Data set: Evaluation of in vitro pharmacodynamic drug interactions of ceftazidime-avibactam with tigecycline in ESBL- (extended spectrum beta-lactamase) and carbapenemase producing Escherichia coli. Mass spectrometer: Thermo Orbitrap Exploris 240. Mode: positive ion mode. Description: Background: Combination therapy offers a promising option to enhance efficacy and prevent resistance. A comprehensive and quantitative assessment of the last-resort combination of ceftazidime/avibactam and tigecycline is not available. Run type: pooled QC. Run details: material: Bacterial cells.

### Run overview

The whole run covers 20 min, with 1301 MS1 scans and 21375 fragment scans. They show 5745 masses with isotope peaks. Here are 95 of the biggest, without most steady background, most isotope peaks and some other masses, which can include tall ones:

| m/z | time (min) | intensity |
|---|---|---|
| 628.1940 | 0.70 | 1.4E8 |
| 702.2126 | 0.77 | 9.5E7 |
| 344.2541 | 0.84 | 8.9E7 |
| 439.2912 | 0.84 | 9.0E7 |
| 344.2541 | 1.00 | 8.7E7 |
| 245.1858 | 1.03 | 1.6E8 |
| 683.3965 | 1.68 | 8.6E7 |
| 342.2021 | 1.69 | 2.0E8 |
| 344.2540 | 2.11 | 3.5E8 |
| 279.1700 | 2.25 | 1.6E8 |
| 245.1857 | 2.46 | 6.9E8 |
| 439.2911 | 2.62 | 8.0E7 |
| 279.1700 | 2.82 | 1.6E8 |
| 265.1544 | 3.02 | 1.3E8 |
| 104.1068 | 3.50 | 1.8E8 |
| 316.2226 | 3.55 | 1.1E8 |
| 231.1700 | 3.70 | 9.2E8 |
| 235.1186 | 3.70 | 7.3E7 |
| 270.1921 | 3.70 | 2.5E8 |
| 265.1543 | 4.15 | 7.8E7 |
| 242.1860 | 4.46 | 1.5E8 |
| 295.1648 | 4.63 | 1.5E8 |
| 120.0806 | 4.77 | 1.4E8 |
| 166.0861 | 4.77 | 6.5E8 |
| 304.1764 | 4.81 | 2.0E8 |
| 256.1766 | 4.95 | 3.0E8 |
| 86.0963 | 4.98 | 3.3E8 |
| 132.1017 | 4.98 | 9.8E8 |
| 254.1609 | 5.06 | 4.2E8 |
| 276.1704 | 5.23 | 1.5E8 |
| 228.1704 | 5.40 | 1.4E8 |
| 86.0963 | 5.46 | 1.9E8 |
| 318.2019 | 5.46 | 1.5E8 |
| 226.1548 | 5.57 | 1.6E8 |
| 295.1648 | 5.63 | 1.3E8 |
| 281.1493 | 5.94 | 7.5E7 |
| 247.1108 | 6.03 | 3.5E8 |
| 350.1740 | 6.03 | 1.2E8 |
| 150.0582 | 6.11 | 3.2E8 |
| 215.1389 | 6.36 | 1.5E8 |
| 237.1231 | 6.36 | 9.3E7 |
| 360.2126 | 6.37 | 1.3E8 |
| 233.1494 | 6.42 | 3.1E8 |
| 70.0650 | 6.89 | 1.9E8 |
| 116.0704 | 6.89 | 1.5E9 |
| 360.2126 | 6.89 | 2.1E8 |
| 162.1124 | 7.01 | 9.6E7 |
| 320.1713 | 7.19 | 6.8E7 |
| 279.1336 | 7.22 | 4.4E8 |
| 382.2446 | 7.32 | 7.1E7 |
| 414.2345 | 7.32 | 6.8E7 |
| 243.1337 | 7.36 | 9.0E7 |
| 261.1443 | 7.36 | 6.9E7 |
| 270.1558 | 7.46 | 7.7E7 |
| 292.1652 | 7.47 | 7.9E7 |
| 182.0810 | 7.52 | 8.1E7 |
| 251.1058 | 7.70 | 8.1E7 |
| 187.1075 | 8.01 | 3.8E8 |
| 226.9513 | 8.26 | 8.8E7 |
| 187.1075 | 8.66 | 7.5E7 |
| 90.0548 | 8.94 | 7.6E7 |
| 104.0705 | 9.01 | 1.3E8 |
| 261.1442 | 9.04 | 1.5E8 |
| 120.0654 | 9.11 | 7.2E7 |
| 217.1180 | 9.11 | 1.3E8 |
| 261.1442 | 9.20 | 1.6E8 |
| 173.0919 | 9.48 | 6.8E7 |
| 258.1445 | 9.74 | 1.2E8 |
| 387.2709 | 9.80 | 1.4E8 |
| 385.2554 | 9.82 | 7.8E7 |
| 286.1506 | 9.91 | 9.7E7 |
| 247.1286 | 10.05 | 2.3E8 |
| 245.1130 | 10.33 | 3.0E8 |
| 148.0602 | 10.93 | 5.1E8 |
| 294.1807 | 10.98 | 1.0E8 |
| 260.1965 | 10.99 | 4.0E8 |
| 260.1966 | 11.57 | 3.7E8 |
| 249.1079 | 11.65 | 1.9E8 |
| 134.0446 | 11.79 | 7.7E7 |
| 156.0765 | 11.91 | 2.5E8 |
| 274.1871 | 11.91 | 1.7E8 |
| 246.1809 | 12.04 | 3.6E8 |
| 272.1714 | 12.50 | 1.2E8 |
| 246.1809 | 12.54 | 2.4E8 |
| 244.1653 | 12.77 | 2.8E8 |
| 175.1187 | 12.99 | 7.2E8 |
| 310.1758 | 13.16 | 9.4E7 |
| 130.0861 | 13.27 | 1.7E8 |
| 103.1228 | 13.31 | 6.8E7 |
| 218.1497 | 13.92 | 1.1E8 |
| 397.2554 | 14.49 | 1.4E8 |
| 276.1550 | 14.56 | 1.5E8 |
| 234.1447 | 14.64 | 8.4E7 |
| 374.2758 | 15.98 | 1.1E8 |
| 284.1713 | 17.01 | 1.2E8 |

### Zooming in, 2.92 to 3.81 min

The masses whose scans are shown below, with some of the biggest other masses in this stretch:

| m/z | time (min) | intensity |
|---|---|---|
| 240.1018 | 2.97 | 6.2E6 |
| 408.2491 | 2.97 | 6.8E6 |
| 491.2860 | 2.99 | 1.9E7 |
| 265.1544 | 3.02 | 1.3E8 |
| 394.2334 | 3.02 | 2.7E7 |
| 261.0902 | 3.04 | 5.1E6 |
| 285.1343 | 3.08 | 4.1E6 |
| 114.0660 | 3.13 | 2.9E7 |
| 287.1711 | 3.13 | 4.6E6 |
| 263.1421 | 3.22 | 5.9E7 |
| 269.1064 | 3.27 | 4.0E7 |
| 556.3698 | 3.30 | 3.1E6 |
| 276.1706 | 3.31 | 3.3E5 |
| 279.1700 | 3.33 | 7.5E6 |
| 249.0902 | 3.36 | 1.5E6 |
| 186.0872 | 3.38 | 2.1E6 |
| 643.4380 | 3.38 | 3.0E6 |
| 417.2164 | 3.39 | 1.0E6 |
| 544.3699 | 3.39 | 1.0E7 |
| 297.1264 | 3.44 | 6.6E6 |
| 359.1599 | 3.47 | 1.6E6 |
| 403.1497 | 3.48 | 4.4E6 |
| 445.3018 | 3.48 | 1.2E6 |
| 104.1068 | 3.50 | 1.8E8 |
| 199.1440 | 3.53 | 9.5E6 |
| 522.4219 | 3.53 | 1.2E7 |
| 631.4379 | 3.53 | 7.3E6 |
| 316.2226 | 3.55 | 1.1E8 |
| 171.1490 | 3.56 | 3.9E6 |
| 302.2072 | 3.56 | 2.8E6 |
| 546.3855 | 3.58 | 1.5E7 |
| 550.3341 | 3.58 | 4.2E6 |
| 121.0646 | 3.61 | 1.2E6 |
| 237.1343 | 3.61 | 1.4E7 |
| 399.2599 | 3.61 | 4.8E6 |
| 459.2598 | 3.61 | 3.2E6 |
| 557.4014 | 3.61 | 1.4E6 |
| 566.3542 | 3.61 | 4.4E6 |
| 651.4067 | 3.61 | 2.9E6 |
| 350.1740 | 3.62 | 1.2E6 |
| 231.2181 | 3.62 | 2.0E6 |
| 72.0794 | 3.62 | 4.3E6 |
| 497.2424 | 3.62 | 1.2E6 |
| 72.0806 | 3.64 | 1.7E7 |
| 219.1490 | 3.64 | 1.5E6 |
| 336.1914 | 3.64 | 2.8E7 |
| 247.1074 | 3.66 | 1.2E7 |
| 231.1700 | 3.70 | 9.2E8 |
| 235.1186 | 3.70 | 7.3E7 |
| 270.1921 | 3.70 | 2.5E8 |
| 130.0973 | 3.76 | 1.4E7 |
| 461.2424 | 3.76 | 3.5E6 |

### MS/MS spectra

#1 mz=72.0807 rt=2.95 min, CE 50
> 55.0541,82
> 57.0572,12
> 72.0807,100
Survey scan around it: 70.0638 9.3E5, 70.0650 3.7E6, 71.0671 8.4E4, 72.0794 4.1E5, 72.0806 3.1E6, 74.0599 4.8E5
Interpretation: Ion formula C4H10N+; adduct and structure open. Possibly formed in the source.
Peaks: m/z 72.0807 C4H10N+ (precursor); m/z 55.0541 C4H7+ loss of NH3

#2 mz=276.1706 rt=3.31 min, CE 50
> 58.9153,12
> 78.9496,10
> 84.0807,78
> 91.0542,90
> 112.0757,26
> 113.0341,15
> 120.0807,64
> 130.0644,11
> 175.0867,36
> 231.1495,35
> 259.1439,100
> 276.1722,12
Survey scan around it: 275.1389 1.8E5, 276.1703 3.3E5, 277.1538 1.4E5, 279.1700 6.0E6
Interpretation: Ion C15H22N3O2+, likely [M+H]+ of C15H21N3O2; structure open. Likely class: Carboxylic acids and derivatives.
Ranked candidates for C15H21N3O2 [M+H]+: 0.17 3-(4-aminobutyl)-6-benzylpiperazine-2,5-dione, NCCCCC1NC(=O)C(Cc2ccccc2)NC1=O; 0.05 CC(C)(N)CC1NC(=O)C(Cc2ccccc2)NC1=O (in silico); 0.78 something else
Peaks: m/z 276.1722 C15H22N3O2+ (precursor); m/z 259.1439 C15H19N2O2+ loss of NH3; m/z 231.1495 C14H19N2O+ loss of CH3NO; m/z 175.0867 C10H11N2O+ loss of C5H11NO; m/z 130.0644 C9H8N+ loss of C6H14N2O2; m/z 120.0807 C8H10N+ loss of C7H12N2O2; m/z 113.0341 C4H5N2O2+ loss of C11H17N; m/z 112.0757 C6H10NO+ loss of C9H12N2O; m/z 91.0542 C7H7+ loss of C8H15N3O2; m/z 84.0807 C5H10N+ loss of C10H12N2O2

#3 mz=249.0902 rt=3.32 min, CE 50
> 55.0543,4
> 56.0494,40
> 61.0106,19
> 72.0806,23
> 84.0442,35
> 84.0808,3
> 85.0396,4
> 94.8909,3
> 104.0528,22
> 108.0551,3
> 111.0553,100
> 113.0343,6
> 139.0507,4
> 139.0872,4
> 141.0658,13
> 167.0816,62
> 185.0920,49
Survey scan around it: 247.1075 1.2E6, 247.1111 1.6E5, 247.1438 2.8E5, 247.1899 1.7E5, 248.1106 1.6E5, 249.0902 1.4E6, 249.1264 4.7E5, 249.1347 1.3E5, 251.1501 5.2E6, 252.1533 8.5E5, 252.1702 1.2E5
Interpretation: Best ion formula, uncertain: C9H17N2O4S+.
Peaks: m/z 185.0920 C8H13N2O3+ loss of CH4OS; m/z 167.0816 C8H11N2O2+; m/z 141.0658 C6H9N2O2+ loss of C3H8O2S; m/z 139.0507 C6H7N2O2+; m/z 113.0343 C4H5N2O2+ loss of C5H12O2S; m/z 111.0553 C5H7N2O+ loss of C4H10O3S; m/z 104.0528 C4H10NS+ loss of C5H7NO4; m/z 84.0442 C4H6NO+ loss of C5H11NO3S; m/z 72.0806 C4H10N+ loss of C5H7NO4S; m/z 61.0106 C2H5S+ loss of C7H12N2O4; m/z 56.0494 C3H6N+ loss of C6H11NO4S; m/z 55.0543 C4H7+ loss of C5H10N2O4S

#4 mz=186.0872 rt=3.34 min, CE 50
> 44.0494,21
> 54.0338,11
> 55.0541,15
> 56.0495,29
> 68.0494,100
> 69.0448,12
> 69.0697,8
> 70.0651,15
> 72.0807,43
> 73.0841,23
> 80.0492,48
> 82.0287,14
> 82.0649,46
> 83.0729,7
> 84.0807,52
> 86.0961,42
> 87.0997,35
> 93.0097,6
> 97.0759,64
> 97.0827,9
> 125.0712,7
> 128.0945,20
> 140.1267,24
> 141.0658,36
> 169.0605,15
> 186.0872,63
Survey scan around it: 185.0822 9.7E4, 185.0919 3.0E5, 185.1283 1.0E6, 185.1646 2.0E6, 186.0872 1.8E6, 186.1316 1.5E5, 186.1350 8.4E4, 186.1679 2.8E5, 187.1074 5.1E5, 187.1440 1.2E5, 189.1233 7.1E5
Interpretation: Ion formula C7H12N3O3+; adduct and structure open.
Ranked candidates for C7H11N3O3 [M+H]+: 0.19 6-hydroxy-7-oxo-1,6-diazabicyclo[3.2.1]octane-2-carboxamide, NC(=O)C1CCC2CN1C(=O)N2O; 0.06 O=NCC1CCC2CN1C(=O)N2O; 0.05 2-oxo-3-oxa-1,4-diazabicyclo[3.3.1]nonane-8-carboxamide, NC(=O)C1CCC2CN1C(=O)ON2; 0.70 something else
Peaks: m/z 186.0872 C7H12N3O3+ (precursor); m/z 169.0605 C7H9N2O3+ loss of NH3; m/z 141.0658 C6H9N2O2+ loss of CH3NO; m/z 125.0712 C6H9N2O+ loss of CH3NO2; m/z 97.0759 C5H9N2+ loss of C2H3NO3; m/z 86.0961 C5H12N+ loss of C2N2O3; m/z 84.0807 C5H10N+ loss of C2H2N2O3; m/z 82.0649 C5H8N+ loss of C2H4N2O3; m/z 82.0287 C4H4NO+ loss of C3H8N2O2; m/z 80.0492 C5H6N+ loss of C2H6N2O3; m/z 72.0807 C4H10N+ loss of C3H2N2O3; m/z 70.0651 C4H8N+ loss of C3H4N2O3; m/z 69.0697 C5H9+ loss of C2H3N3O3; m/z 69.0448 C3H5N2+ loss of C4H7NO3; m/z 68.0494 C4H6N+ loss of C3H6N2O3; m/z 56.0495 C3H6N+ loss of C4H6N2O3; m/z 55.0541 C4H7+ loss of C3H5N3O3; m/z 54.0338 C3H4N+ loss of C4H8N2O3; m/z 44.0494 C2H6N+ loss of C5H6N2O3

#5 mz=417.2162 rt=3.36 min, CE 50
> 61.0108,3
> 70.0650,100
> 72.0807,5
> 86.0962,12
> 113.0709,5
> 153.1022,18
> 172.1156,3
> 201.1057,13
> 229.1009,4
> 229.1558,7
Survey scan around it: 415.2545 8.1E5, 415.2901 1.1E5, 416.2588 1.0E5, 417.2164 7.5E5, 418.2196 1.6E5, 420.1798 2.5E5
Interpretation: Ion C18H33N4O5S+, likely [M+H]+ of C18H32N4O5S; structure open. Likely class: Polypeptides.
Peaks: m/z 201.1057 C9H17N2OS+; m/z 153.1022 C8H13N2O+; m/z 113.0709 C5H9N2O+; m/z 86.0962 C5H12N+; m/z 72.0807 C4H10N+; m/z 70.0650 C4H8N+

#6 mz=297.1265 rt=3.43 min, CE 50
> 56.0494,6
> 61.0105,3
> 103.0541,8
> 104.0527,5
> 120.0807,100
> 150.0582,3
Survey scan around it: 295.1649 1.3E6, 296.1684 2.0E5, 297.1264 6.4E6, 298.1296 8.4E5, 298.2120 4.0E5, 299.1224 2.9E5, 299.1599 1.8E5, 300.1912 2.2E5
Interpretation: [M+H]+, C14H20N2O3S, CSCCC(NC(=O)C(N)Cc1ccccc1)C(=O)O, H-Phe-Met-OH [level 2].
Peaks: m/z 150.0582 C5H12NO2S+ loss of C9H9NO; m/z 120.0807 C8H10N+ phenylalanine immonium; m/z 104.0527 C4H10NS+ loss of C10H11NO3; m/z 103.0541 C8H7+ loss of C6H14N2O3S; m/z 56.0494 C3H6N+

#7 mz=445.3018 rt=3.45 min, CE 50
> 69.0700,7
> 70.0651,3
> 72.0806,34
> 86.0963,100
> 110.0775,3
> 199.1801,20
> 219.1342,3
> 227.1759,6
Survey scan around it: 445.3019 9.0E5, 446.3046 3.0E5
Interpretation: Ion C21H41N4O6+, likely [M+H]+ of C21H40N4O6; structure open.
Peaks: m/z 227.1759 C12H23N2O2+; m/z 199.1801 C11H23N2O+; m/z 86.0963 C5H12N+; m/z 72.0806 C4H10N+; m/z 69.0700 C5H9+

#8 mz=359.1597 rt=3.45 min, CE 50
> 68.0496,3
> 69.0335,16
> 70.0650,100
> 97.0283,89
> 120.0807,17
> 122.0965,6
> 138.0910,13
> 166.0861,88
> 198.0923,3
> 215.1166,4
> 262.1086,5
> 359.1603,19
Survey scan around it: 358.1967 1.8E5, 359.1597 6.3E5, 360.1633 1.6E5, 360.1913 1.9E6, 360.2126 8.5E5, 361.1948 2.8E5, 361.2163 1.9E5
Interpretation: Ion C19H23N2O5+, likely [M+H]+ of C19H22N2O5; structure open. Likely class: Carboxylic acids and derivatives.
Peaks: m/z 359.1603 C19H23N2O5+ (precursor); m/z 166.0861 C9H12NO2+ loss of C10H11NO3; m/z 138.0910 C8H12NO+; m/z 122.0965 C8H12N+; m/z 120.0807 C8H10N+; m/z 97.0283 C5H5O2+; m/z 70.0650 C4H8N+; m/z 69.0335 C4H5O+

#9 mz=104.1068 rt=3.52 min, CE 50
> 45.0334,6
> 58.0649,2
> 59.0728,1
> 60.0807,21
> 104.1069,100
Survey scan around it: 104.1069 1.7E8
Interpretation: Ion formula C5H14NO+; adduct and structure open. Likely class: Organonitrogen compounds.
Peaks: m/z 104.1069 C5H14NO+ (precursor); m/z 60.0807 C3H10N+ loss of C2H4O; m/z 58.0649 C3H8N+ loss of C2H6O; m/z 45.0334 C2H5O+ loss of C3H9N

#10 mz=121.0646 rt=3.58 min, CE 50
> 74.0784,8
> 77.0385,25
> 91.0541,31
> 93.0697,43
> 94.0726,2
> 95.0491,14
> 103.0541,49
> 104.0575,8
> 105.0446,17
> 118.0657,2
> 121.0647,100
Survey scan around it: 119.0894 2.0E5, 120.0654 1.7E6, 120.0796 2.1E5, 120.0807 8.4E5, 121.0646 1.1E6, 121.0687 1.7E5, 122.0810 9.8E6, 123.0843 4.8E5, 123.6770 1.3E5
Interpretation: Ion formula C8H9O+; adduct and structure open.
Peaks: m/z 121.0647 C8H9O+ (precursor); m/z 103.0541 C8H7+ loss of H2O; m/z 95.0491 C6H7O+ loss of C2H2; m/z 93.0697 C7H9+ loss of CO; m/z 91.0541 C7H7+ loss of CH2O; m/z 77.0385 C6H5+ loss of C2H4O

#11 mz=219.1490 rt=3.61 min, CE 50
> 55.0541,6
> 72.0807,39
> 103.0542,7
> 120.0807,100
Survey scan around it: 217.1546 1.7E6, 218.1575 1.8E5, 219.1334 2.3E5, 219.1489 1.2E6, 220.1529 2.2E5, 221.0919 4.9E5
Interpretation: Ion formula C13H19N2O+; adduct and structure open.
Peaks: m/z 120.0807 C8H10N+ loss of C5H9NO; m/z 103.0542 C8H7+ loss of C5H12N2O; m/z 72.0807 C4H10N+ loss of C9H9NO; m/z 55.0541 C4H7+ loss of C9H12N2O

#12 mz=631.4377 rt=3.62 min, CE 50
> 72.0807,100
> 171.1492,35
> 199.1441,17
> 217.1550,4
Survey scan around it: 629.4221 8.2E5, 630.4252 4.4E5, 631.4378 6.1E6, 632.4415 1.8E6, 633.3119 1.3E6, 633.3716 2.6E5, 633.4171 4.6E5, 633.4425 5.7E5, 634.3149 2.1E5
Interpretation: Best ion formula, uncertain: C30H59N6O8+. Likely class: Polypeptides.
Peaks: m/z 217.1550 C10H21N2O3+; m/z 199.1441 C10H19N2O2+; m/z 171.1492 C9H19N2O+; m/z 72.0807 C4H10N+

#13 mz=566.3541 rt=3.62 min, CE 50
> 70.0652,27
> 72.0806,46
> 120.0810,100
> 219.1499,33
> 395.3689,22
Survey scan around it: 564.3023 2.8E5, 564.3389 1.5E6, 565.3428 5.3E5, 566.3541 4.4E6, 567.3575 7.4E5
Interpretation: Low-mass fragments fit 120.0810 C8H10N+, 72.0806 C4H10N+, 70.0652 C4H8N+. Often a marker: 120.0810 (phenylalanine immonium), 70.0652 (proline immonium); isomers are possible.

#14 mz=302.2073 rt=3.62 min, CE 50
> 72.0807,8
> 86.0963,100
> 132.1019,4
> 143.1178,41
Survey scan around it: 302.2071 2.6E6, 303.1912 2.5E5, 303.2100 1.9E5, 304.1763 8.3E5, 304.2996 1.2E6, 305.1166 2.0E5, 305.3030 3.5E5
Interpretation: Ion C14H28N3O4+, likely [M+H]+ of C14H27N3O4; structure open.
Ranked candidates for C14H27N3O4 [M+H]+: 0.17 Gly-Ile-Ile, CCC(C)C(NC(=O)C(NC(=O)CN)C(C)CC)C(=O)O; 0.05 Gly-Leu-Ile, CCC(C)C(NC(=O)C(CC(C)C)NC(=O)CN)C(=O)O; 0.04 Gly-Ile-Leu, CCC(C)C(NC(=O)CN)C(=O)NC(CC(C)C)C(=O)O; 0.74 something else
Peaks: m/z 143.1178 C7H15N2O+ loss of C7H13NO3; m/z 86.0963 C5H12N+; m/z 72.0807 C4H10N+

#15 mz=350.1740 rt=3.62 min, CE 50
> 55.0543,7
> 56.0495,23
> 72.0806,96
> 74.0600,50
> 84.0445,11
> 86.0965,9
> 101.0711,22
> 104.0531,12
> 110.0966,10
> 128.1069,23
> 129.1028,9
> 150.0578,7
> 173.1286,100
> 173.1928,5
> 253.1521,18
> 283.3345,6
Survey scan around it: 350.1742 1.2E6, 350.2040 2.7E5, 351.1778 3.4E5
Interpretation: [M+H]+ of C14H27N3O5S; a weak lead is Thr-Val-Met, CSCCC(NC(=O)C(NC(=O)C(N)C(C)O)C(C)C)C(=O)O or something close to it. Likely class: Carboxylic acids and derivatives.
Peaks: m/z 173.1286 C8H17N2O2+ loss of C6H11NO3S; m/z 150.0578 C5H12NO2S+; m/z 129.1028 C6H13N2O+; m/z 128.1069 C7H14NO+; m/z 110.0966 C7H12N+; m/z 104.0531 C4H10NS+; m/z 101.0711 C4H9N2O+; m/z 86.0965 C5H12N+; m/z 84.0445 C4H6NO+; m/z 74.0600 C3H8NO+; m/z 72.0806 C4H10N+; m/z 56.0495 C3H6N+; m/z 55.0543 C4H7+

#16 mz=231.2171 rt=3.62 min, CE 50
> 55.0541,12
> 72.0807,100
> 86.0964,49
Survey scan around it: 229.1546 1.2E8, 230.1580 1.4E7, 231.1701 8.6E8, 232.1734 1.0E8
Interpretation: Low-mass fragments fit 86.0964 C5H12N+, 72.0807 C4H10N+. Often a marker: 86.0964 (leucine or isoleucine immonium); isomers are possible. Formula candidates: C11H27N4O+, score 0.16. The spectrum may be mixed.

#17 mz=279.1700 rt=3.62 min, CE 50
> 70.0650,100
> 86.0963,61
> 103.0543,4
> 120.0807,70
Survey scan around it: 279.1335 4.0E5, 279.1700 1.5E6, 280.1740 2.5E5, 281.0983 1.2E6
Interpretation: [M+H]+ of C15H22N2O3; a weak lead is H-Leu-Phe-OH, CC(C)CC(N)C(=O)NC(Cc1ccccc1)C(=O)O or something close to it. Likely class: Carboxylic acids and derivatives.
Ranked candidates for C15H22N2O3 [M+H]+: 0.19 H-Leu-Phe-OH, CC(C)CC(N)C(=O)NC(Cc1ccccc1)C(=O)O; 0.11 Phenylalanylisoleucine, CCC(C)C(NC(=O)C(N)Cc1ccccc1)C(=O)O; 0.08 H-Ile-Phe, CCC(C)C(N)C(=O)NC(Cc1ccccc1)C(=O)O; 0.03 H-Phe-Leu-OH, CC(C)CC(NC(=O)C(N)Cc1ccccc1)C(=O)O; 0.59 something else
Peaks: m/z 120.0807 C8H10N+ loss of C7H13NO3; m/z 86.0963 C5H12N+ loss of C10H11NO3; m/z 70.0650 C4H8N+

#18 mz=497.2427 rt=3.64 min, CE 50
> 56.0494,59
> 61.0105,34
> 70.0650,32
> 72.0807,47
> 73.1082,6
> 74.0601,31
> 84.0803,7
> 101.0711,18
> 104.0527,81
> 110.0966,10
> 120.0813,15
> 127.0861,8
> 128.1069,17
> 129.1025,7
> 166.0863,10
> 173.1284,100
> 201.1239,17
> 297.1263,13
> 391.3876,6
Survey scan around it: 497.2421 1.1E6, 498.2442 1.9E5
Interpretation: Ion C23H37N4O6S+, likely [M+H]+ of C23H36N4O6S; structure open.
Ranked candidates for C23H36N4O6S [M+H]+: 0.16 CSCCC(NC(=O)C(NC(=O)C(N)C(C)O)C(C)C)C(=O)NC(Cc1ccccc1)C(=O)O (in silico); 0.84 something else
Peaks: m/z 297.1263 C14H21N2O3S+; m/z 201.1239 C9H17N2O3+; m/z 173.1284 C8H17N2O2+; m/z 166.0863 C9H12NO2+; m/z 129.1025 C6H13N2O+; m/z 128.1069 C7H14NO+; m/z 127.0861 C6H11N2O+; m/z 120.0813 C8H10N+; m/z 110.0966 C7H12N+; m/z 104.0527 C4H10NS+; m/z 101.0711 C4H9N2O+; m/z 84.0803 C5H10N+; m/z 74.0601 C3H8NO+; m/z 72.0807 C4H10N+; m/z 70.0650 C4H8N+; m/z 61.0105 C2H5S+; m/z 56.0494 C3H6N+

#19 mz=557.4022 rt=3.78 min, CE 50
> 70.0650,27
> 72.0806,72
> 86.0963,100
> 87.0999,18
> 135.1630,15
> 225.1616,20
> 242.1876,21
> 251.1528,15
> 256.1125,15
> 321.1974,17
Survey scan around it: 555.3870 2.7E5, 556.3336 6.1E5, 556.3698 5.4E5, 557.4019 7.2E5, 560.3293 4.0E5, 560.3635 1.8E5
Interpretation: Low-mass fragments fit 86.0963 C5H12N+, 72.0806 C4H10N+, 70.0650 C4H8N+. Often a marker: 86.0963 (leucine or isoleucine immonium), 70.0650 (proline immonium); isomers are possible.

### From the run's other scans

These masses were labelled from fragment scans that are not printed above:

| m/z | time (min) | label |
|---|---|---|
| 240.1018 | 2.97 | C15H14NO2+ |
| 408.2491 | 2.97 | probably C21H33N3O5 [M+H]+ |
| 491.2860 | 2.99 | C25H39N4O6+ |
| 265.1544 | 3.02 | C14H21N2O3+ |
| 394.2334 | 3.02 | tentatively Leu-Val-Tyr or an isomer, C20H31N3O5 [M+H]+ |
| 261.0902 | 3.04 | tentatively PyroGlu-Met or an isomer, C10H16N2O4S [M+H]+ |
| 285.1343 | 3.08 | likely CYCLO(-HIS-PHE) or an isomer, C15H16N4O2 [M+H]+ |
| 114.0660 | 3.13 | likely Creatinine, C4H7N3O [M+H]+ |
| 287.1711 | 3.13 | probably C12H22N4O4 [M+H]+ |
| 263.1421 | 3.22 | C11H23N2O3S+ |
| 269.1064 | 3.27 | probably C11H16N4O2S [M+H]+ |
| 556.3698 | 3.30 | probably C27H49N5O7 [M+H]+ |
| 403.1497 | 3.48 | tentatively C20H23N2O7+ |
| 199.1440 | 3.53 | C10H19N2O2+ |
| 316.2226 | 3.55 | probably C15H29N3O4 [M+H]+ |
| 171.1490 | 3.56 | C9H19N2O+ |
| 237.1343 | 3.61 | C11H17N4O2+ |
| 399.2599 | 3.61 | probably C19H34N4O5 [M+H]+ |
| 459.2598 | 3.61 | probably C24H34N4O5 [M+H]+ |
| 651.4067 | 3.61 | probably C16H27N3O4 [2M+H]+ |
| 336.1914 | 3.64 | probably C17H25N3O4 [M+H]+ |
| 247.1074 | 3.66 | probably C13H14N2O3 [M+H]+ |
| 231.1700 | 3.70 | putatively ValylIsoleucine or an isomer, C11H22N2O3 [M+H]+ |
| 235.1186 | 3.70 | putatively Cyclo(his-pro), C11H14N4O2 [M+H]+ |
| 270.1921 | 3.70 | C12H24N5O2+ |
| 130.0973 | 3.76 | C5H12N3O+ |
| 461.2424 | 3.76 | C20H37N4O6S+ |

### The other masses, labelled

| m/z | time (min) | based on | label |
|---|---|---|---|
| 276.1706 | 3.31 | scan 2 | probably C15H21N3O2 [M+H]+ |
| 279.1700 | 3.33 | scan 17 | tentatively H-Leu-Phe-OH or an isomer, C15H22N2O3 [M+H]+ |
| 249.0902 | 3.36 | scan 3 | tentatively C9H17N2O4S+ |
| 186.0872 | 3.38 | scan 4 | C7H12N3O3+ |
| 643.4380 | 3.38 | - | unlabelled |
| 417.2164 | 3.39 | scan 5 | probably C18H32N4O5S [M+H]+ |
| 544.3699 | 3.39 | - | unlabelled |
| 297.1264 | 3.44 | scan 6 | putatively H-Phe-Met-OH, C14H20N2O3S [M+H]+ |
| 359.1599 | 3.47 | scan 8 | probably C19H22N2O5 [M+H]+ |
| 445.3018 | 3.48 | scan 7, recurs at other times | probably C21H40N4O6 [M+H]+ (perhaps background, or a peak's tail) |
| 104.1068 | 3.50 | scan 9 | C5H14NO+ |
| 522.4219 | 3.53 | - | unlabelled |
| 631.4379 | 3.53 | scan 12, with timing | probably [2M+H]+ of the molecule that gives 316.2226 (C15H29N3O4) |
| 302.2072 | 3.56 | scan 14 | probably C14H27N3O4 [M+H]+ |
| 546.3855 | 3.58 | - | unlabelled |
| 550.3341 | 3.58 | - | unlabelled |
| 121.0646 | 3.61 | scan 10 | C8H9O+ |
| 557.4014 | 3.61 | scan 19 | unlabelled |
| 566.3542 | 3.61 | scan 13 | unlabelled |
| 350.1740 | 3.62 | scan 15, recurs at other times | tentatively Thr-Val-Met or an isomer, C14H27N3O5S [M+H]+ (perhaps background, or a peak's tail) |
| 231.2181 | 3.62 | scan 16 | unlabelled |
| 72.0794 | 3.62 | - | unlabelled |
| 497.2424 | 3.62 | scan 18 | probably C23H36N4O6S [M+H]+ |
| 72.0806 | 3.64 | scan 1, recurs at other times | C4H10N+ (perhaps background, or a peak's tail) |
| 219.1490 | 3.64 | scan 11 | C13H19N2O+ |

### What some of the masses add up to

- At 3.55 min, 2 masses probably come from one molecule, C15H29N3O4: 316.2226 [M+H]+ and 631.4379 [2M+H]+.